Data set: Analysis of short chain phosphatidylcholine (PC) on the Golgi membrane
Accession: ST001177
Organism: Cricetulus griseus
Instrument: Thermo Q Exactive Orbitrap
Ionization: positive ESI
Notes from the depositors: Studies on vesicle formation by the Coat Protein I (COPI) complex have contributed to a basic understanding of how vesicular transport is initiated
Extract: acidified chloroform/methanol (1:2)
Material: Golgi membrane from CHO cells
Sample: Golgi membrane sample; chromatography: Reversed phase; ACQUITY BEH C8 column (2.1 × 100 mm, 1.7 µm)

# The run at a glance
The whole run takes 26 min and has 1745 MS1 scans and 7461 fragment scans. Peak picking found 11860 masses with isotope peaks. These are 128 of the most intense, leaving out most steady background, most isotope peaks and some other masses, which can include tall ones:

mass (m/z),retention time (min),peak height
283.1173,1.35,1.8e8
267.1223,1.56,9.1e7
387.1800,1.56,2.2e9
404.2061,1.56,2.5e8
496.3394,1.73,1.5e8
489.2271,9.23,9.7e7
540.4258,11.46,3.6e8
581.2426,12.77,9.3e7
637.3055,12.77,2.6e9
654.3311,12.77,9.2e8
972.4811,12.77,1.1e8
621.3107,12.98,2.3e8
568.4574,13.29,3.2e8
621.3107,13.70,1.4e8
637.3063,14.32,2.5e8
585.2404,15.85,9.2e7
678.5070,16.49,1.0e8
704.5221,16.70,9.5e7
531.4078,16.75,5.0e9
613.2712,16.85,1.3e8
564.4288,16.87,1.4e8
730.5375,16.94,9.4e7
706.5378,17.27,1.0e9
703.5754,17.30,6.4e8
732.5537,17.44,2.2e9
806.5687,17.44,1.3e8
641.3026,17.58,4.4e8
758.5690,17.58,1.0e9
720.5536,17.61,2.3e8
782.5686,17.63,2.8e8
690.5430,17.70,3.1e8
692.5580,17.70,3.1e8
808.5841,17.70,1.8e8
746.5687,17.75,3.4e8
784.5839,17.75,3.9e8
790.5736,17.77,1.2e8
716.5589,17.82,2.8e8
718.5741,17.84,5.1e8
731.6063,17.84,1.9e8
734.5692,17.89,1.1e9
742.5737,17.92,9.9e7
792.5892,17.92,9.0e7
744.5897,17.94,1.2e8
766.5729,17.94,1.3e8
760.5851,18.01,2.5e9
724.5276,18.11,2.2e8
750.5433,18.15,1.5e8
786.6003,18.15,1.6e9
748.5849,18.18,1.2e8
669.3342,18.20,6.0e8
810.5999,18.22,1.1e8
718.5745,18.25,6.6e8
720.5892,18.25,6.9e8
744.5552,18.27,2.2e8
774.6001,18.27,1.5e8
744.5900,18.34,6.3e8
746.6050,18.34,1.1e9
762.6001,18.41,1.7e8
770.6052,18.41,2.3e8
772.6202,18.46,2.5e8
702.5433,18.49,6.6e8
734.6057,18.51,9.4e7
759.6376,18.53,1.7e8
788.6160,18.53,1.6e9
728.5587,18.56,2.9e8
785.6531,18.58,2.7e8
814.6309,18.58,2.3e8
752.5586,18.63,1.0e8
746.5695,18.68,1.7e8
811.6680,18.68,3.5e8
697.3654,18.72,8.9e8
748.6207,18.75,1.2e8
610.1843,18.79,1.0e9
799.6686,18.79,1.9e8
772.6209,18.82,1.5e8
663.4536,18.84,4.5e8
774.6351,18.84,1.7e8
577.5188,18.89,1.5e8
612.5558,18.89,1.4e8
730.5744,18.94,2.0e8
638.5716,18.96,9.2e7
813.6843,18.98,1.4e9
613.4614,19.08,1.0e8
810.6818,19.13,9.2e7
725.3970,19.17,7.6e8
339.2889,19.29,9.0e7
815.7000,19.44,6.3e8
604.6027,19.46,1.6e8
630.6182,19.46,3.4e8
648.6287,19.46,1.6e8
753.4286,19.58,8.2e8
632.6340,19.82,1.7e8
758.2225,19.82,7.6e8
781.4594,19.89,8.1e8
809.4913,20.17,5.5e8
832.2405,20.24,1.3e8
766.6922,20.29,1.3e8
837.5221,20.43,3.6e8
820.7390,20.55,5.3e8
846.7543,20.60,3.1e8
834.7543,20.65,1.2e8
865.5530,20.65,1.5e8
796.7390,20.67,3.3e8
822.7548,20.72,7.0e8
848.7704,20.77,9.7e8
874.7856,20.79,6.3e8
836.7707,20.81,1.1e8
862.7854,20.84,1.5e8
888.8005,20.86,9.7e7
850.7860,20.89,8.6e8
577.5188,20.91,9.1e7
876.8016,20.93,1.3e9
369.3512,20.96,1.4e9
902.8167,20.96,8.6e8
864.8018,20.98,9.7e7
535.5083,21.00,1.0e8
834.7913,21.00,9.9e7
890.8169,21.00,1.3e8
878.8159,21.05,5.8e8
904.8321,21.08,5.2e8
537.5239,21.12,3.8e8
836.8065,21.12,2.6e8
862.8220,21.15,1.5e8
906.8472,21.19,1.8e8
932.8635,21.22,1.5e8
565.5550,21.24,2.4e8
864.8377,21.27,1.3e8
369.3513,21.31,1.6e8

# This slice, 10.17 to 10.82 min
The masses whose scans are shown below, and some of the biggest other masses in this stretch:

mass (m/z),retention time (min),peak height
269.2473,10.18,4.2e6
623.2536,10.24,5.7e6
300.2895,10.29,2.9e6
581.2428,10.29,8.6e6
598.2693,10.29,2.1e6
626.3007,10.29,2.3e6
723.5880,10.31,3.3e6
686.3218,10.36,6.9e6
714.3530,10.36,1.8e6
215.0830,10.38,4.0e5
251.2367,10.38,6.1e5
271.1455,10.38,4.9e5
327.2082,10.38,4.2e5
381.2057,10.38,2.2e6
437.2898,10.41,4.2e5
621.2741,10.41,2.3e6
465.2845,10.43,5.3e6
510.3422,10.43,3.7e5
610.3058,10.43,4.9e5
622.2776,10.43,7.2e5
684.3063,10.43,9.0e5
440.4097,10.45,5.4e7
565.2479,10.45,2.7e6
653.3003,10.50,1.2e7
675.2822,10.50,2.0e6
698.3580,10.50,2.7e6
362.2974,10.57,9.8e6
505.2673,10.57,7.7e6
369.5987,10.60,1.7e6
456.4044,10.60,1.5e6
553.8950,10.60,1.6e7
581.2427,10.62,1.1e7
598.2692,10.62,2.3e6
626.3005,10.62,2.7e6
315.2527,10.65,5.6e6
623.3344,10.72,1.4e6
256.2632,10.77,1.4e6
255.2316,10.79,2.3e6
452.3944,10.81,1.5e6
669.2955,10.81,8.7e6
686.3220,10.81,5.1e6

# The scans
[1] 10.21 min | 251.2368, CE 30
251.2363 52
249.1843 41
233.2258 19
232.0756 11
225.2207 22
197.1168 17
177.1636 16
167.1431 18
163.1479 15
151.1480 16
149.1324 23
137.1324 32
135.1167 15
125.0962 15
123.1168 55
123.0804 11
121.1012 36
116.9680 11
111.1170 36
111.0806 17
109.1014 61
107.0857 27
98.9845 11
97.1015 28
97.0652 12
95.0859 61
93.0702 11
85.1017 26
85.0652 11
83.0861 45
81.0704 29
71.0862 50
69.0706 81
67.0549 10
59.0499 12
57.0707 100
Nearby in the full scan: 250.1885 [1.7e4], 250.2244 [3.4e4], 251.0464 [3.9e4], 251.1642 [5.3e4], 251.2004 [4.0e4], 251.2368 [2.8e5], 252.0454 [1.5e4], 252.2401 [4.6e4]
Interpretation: The ion is C17H31O+.
Fragment ions: 57.0707 C4H9+ | 59.0499 C3H7O+ | 67.0549 C5H7+ | 69.0706 C5H9+ | 71.0862 C5H11+ | 81.0704 C6H9+ | 83.0861 C6H11+ | 85.0652 C5H9O+ | 85.1017 C6H13+ | 93.0702 C7H9+ | 95.0859 C7H11+ | 97.0652 C6H9O+ | 97.1015 C7H13+ | 107.0857 C8H11+ | 109.1014 C8H13+ | 111.0806 C7H11O+ | 111.1170 C8H15+ | 121.1012 C9H13+ | 123.0804 C8H11O+ | 125.0962 C8H13O+ | 135.1167 C10H15+ | 137.1324 C10H17+ | 149.1324 C11H17+ | 151.1480 C11H19+ | 163.1479 C12H19+ | 167.1431 C11H19O+ | 177.1636 C13H21+ | 251.2363 C17H31O+ precursor

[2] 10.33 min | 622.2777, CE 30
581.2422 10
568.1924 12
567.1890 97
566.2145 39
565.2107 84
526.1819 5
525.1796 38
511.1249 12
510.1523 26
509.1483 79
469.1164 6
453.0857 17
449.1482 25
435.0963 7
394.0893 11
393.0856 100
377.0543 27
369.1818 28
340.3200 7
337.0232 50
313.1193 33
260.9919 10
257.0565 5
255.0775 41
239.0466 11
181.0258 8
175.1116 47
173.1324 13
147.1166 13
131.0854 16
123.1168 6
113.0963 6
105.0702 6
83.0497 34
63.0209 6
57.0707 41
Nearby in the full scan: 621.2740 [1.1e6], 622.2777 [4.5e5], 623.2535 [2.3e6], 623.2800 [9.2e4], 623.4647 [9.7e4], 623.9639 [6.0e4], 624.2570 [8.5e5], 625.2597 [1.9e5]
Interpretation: Small ions: 173.1324 C13H17+, 147.1166 C11H15+, 131.0854 C10H11+, 113.0963 C7H13O+, 105.0702 C8H9+, 83.0497 C5H7O+.

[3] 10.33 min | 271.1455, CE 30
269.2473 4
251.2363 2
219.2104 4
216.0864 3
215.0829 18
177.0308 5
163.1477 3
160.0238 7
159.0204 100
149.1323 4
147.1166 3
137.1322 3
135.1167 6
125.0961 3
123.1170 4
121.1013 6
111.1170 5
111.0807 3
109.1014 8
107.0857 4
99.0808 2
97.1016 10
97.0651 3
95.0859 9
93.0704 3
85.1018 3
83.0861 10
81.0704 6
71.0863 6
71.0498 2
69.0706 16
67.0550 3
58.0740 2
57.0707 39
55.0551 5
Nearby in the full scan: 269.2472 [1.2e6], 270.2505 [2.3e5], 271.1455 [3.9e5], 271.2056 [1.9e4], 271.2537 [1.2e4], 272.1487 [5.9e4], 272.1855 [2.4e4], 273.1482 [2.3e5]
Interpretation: Best ion formula, uncertain: C14H24O3P+. This spectrum alone may not be enough to confirm it.
Candidates for C14H23O3P [M+H]+, with the chance of each: (2,4-ditert-butylphenyl) dihydrogen phosphite, CC(C)(C)c1ccc(OP(O)O)c(C(C)(C)C)c1: 0.23 | something else: 0.77
Fragment ions: 55.0551 C4H7+ | 57.0707 C4H9+ | 69.0706 C5H9+ | 71.0863 C5H11+ | 81.0704 C6H9+ | 83.0861 C6H11+ | 95.0859 C7H11+ | 97.1016 C7H13+ | 107.0857 C8H11+ | 109.1014 C8H13+ | 111.1170 C8H15+ | 121.1013 C9H13+ | 135.1167 C10H15+ | 149.1323 C11H17+ | 159.0204 C6H8O3P+ | 215.0829 C10H16O3P+

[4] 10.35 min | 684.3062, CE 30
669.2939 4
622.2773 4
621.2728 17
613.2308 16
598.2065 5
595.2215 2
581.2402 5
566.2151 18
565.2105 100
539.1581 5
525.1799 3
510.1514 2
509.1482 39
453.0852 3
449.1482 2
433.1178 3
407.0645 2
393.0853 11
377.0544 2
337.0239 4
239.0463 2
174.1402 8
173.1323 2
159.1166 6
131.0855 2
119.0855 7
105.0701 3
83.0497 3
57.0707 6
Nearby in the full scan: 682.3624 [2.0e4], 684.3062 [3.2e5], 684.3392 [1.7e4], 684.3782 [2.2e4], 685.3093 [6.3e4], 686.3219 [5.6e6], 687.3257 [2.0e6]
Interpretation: Small ions: 159.1166 C12H15+, 119.0855 C9H11+.

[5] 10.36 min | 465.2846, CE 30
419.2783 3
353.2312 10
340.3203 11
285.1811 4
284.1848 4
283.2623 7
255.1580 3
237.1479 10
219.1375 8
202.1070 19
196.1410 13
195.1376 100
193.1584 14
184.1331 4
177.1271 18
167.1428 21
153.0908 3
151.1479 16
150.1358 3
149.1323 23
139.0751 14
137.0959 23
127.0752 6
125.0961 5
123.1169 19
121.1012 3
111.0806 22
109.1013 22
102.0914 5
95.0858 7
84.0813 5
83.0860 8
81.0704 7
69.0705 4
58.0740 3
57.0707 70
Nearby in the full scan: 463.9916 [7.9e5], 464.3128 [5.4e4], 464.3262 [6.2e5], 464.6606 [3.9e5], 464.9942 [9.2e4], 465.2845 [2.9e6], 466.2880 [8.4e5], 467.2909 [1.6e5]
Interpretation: Best ion formula, uncertain: C26H41O7+.
Fragment ions: 57.0707 C4H9+ | 81.0704 C6H9+ | 83.0860 C6H11+ | 95.0858 C7H11+ | 109.1013 C8H13+ | 111.0806 C7H11O+ | 125.0961 C8H13O+ | 127.0752 C7H11O2+ | 137.0959 C9H13O+ | 139.0751 C8H11O2+ | 149.1323 C11H17+ | 151.1479 C11H19+ | 167.1428 C11H19O+ | 177.1271 C12H17O+ | 193.1584 C13H21O+ | 195.1376 C12H19O2+ | 219.1375 C14H19O2+

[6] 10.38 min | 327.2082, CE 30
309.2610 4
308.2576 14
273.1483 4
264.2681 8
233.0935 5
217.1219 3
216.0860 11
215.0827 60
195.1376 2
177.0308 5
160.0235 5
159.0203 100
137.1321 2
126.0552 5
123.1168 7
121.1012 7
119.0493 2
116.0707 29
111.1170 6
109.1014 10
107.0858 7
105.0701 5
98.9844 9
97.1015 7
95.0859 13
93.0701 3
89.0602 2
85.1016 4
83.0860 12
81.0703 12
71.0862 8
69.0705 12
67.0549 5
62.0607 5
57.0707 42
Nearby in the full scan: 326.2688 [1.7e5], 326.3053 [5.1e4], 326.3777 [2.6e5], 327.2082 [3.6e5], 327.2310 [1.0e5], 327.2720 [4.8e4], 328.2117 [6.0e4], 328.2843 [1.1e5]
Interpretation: Small ions: 121.1012 C9H13+, 116.0707 C5H10NO2+, 111.1170 C8H15+, 109.1014 C8H13+, 107.0858 C8H11+, 105.0701 C8H9+, 97.1015 C7H13+, 95.0859 C7H11+, 83.0860 C6H11+, 81.0703 C6H9+, 71.0862 C5H11+, 69.0705 C5H9+, 62.0607 C2H8NO+.

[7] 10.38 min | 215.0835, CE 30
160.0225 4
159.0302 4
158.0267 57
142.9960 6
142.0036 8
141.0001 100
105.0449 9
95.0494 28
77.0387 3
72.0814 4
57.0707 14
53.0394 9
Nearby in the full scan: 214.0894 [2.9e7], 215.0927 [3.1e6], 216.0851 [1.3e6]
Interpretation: Comes out with scan 3, whose fragments include this mass, so it may be a piece broken off in the ion source. Going by this scan only: Small ions: 105.0449 C6H5N2+, 95.0494 C6H7O+. The spectrum may be mixed.

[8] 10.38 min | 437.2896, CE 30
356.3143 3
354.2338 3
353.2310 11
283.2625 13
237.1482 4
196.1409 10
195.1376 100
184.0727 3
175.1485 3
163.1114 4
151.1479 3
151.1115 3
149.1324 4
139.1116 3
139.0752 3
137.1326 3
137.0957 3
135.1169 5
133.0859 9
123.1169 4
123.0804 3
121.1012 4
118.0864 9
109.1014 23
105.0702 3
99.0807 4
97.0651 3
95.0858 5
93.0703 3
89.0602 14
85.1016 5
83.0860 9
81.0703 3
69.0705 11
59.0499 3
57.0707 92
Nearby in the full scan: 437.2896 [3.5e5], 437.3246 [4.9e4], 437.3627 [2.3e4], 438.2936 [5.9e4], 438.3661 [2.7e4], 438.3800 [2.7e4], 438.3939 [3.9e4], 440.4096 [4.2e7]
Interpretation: Best ion formula, uncertain: C25H41O6+.
Fragment ions: 57.0707 C4H9+ | 69.0705 C5H9+ | 83.0860 C6H11+ | 85.1016 C6H13+ | 95.0858 C7H11+ | 99.0807 C6H11O+ | 109.1014 C8H13+ | 121.1012 C9H13+ | 135.1169 C10H15+ | 195.1376 C12H19O2+

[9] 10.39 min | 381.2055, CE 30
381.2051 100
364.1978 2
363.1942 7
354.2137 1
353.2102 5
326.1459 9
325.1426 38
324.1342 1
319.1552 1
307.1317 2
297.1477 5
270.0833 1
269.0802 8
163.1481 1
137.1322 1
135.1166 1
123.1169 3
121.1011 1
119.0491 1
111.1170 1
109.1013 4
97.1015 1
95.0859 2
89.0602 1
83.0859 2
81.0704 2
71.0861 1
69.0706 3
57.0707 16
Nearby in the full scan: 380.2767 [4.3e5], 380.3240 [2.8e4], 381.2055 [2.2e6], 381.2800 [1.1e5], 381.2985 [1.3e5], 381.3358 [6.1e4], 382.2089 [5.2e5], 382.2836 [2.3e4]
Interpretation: C24H29O4+; most likely C24H28O4 as [M+H]+. No structure assigned.

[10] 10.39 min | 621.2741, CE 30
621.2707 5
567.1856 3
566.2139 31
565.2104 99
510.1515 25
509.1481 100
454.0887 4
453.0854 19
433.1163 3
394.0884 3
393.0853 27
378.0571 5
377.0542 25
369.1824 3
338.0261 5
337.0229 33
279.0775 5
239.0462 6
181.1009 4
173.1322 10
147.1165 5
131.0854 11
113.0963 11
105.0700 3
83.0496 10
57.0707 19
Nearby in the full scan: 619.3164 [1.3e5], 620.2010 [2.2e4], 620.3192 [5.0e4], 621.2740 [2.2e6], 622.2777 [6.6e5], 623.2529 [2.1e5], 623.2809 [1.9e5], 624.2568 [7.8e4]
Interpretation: Small ions: 173.1322 C13H17+, 131.0854 C10H11+, 113.0963 C7H13O+, 83.0496 C5H7O+.

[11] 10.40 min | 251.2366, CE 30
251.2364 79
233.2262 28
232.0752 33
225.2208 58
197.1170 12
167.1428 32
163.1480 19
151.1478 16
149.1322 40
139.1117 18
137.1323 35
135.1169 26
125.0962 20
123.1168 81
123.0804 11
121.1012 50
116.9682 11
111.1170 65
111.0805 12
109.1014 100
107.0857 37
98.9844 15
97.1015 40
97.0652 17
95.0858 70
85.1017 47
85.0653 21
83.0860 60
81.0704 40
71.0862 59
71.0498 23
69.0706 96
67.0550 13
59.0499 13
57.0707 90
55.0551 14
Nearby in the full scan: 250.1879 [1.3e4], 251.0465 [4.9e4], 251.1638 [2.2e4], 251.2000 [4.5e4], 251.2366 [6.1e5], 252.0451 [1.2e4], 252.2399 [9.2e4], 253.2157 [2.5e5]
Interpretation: The ion is C17H31O+.
Fragment ions: 55.0551 C4H7+ | 57.0707 C4H9+ | 59.0499 C3H7O+ | 67.0550 C5H7+ | 69.0706 C5H9+ | 71.0498 C4H7O+ | 71.0862 C5H11+ | 81.0704 C6H9+ | 83.0860 C6H11+ | 85.0653 C5H9O+ | 85.1017 C6H13+ | 95.0858 C7H11+ | 97.0652 C6H9O+ | 97.1015 C7H13+ | 107.0857 C8H11+ | 109.1014 C8H13+ | 111.0805 C7H11O+ | 111.1170 C8H15+ | 121.1012 C9H13+ | 123.0804 C8H11O+ | 125.0962 C8H13O+ | 135.1169 C10H15+ | 137.1323 C10H17+ | 139.1117 C9H15O+ | 149.1322 C11H17+ | 151.1478 C11H19+ | 163.1480 C12H19+ | 167.1428 C11H19O+ | 225.2208 C15H29O+ | 233.2262 C17H29+ | 251.2364 C17H31O+ precursor

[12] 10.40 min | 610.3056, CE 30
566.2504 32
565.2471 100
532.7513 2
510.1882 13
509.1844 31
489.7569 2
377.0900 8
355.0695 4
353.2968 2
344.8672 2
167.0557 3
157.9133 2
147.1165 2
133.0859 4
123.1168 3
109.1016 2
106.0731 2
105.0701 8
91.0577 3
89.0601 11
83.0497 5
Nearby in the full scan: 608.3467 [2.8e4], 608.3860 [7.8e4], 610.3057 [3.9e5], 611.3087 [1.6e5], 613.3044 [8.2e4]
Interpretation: Small ions: 105.0701 C8H9+, 89.0601 C4H9O2+.

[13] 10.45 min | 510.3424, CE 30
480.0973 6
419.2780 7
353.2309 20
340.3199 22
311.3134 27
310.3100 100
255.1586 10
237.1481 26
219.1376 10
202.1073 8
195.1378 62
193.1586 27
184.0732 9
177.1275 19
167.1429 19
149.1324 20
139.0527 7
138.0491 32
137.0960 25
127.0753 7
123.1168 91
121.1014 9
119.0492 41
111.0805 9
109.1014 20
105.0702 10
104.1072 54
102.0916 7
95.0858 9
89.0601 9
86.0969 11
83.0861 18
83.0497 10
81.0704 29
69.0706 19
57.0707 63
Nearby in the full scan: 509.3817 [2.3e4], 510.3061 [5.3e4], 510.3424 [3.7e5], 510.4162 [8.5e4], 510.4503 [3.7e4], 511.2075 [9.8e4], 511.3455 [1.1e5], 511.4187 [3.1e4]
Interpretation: Best ion formula, uncertain: C28H48NO7+.
Fragment ions: 57.0707 C4H9+ | 69.0706 C5H9+ | 81.0704 C6H9+ | 83.0497 C5H7O+ | 83.0861 C6H11+ | 86.0969 C5H12N+ | 95.0858 C7H11+ | 102.0916 C5H12NO+ | 104.1072 C5H14NO+ | 105.0702 C8H9+ | 109.1014 C8H13+ | 111.0805 C7H11O+ | 119.0492 C8H7O+ | 121.1014 C9H13+ | 127.0753 C7H11O2+ | 137.0960 C9H13O+ | 149.1324 C11H17+ | 167.1429 C11H19O+ | 177.1275 C12H17O+ | 193.1586 C13H21O+ | 195.1378 C12H19O2+ | 202.1073 C9H16NO4+ | 219.1376 C14H19O2+ | 237.1481 C14H21O3+ | 310.3100 C20H40NO+

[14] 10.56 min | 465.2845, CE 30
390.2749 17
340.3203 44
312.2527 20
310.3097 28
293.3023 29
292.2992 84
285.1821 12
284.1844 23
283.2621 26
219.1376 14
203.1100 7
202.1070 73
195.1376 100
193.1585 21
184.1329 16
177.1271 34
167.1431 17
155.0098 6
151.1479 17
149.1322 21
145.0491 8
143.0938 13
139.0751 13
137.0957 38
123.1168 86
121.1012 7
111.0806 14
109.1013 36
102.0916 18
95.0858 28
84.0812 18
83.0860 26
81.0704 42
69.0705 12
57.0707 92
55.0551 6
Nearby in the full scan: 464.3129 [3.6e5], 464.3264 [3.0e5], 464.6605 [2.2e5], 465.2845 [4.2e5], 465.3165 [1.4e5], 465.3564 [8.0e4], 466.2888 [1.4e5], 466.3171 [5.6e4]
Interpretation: Small ions: 167.1431 C11H19O+, 151.1479 C11H19+, 149.1322 C11H17+, 121.1012 C9H13+, 111.0806 C7H11O+, 109.1013 C8H13+, 102.0916 C5H12NO+, 95.0858 C7H11+, 84.0812 C5H10N+, 83.0860 C6H11+, 81.0704 C6H9+, 69.0705 C5H9+. Often a marker: 84.0812 (lysine or pipecolate immonium); isomers are possible. The spectrum may be mixed.

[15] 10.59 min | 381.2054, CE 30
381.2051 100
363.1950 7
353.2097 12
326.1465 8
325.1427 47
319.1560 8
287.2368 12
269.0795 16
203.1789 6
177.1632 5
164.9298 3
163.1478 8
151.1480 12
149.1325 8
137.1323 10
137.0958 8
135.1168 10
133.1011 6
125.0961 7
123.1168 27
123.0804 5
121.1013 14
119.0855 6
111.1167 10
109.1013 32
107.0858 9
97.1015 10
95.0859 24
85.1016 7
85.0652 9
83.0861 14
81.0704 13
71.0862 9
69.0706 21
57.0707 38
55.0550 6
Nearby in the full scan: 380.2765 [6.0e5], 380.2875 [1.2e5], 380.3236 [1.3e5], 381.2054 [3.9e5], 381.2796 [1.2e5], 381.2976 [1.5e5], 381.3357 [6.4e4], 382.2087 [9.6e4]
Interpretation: Best ion formula, uncertain: C24H29O4+.
Fragment ions: 55.0550 C4H7+ | 57.0707 C4H9+ | 69.0706 C5H9+ | 71.0862 C5H11+ | 81.0704 C6H9+ | 83.0861 C6H11+ | 85.0652 C5H9O+ | 85.1016 C6H13+ | 95.0859 C7H11+ | 97.1015 C7H13+ | 107.0858 C8H11+ | 109.1013 C8H13+ | 111.1167 C8H15+ | 119.0855 C9H11+ | 121.1013 C9H13+ | 123.0804 C8H11O+ | 125.0961 C8H13O+ | 133.1011 C10H13+ | 135.1168 C10H15+ | 137.0958 C9H13O+ | 137.1323 C10H17+ | 149.1325 C11H17+ | 151.1480 C11H19+ | 163.1478 C12H19+ | 177.1632 C13H21+ | 203.1789 C15H23+ | 363.1950 C24H27O3+ | 381.2051 C24H29O4+ precursor

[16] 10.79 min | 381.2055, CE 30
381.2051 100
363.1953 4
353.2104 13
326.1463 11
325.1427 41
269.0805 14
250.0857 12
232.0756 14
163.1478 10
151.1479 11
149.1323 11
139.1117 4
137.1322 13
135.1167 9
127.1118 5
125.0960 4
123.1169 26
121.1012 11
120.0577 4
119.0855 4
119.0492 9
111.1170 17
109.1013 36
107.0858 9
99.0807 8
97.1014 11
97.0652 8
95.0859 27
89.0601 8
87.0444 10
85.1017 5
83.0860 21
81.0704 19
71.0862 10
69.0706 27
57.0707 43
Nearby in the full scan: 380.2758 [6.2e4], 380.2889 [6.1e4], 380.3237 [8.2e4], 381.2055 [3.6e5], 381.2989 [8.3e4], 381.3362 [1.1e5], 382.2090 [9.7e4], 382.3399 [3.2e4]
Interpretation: Best ion formula, uncertain: C24H29O4+.
Fragment ions: 57.0707 C4H9+ | 69.0706 C5H9+ | 71.0862 C5H11+ | 81.0704 C6H9+ | 83.0860 C6H11+ | 85.1017 C6H13+ | 87.0444 C4H7O2+ | 95.0859 C7H11+ | 97.0652 C6H9O+ | 97.1014 C7H13+ | 99.0807 C6H11O+ | 107.0858 C8H11+ | 109.1013 C8H13+ | 111.1170 C8H15+ | 119.0492 C8H7O+ | 119.0855 C9H11+ | 121.1012 C9H13+ | 125.0960 C8H13O+ | 127.1118 C8H15O+ | 135.1167 C10H15+ | 137.1322 C10H17+ | 139.1117 C9H15O+ | 149.1323 C11H17+ | 151.1479 C11H19+ | 163.1478 C12H19+ | 269.0805 C16H13O4+ | 363.1953 C24H27O3+ | 381.2051 C24H29O4+ precursor

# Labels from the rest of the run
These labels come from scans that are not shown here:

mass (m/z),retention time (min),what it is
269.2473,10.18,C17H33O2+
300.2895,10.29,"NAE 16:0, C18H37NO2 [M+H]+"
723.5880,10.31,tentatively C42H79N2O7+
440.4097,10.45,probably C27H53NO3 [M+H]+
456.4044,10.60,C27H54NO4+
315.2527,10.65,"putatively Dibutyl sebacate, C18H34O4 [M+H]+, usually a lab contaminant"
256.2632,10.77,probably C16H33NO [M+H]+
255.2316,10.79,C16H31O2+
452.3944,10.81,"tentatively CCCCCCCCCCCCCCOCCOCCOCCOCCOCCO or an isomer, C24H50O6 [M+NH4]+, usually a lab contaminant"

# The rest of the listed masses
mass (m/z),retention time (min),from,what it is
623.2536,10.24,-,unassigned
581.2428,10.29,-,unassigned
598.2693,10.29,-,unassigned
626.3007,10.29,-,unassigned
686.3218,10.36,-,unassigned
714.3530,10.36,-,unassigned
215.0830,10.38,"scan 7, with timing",probably an in-source fragment of the molecule that gives 271.1455 (tentatively C14H24O3P+)
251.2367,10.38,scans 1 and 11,C17H31O+
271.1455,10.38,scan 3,tentatively C14H24O3P+
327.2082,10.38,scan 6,unassigned
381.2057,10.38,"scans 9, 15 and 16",probably C24H28O4 [M+H]+
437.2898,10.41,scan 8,tentatively C25H41O6+
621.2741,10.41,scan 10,unassigned
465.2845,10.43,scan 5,tentatively C26H41O7+
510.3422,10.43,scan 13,tentatively C28H48NO7+
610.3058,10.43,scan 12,unassigned
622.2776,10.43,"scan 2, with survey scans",probably an isotope peak of 621.2741
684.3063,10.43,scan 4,unassigned
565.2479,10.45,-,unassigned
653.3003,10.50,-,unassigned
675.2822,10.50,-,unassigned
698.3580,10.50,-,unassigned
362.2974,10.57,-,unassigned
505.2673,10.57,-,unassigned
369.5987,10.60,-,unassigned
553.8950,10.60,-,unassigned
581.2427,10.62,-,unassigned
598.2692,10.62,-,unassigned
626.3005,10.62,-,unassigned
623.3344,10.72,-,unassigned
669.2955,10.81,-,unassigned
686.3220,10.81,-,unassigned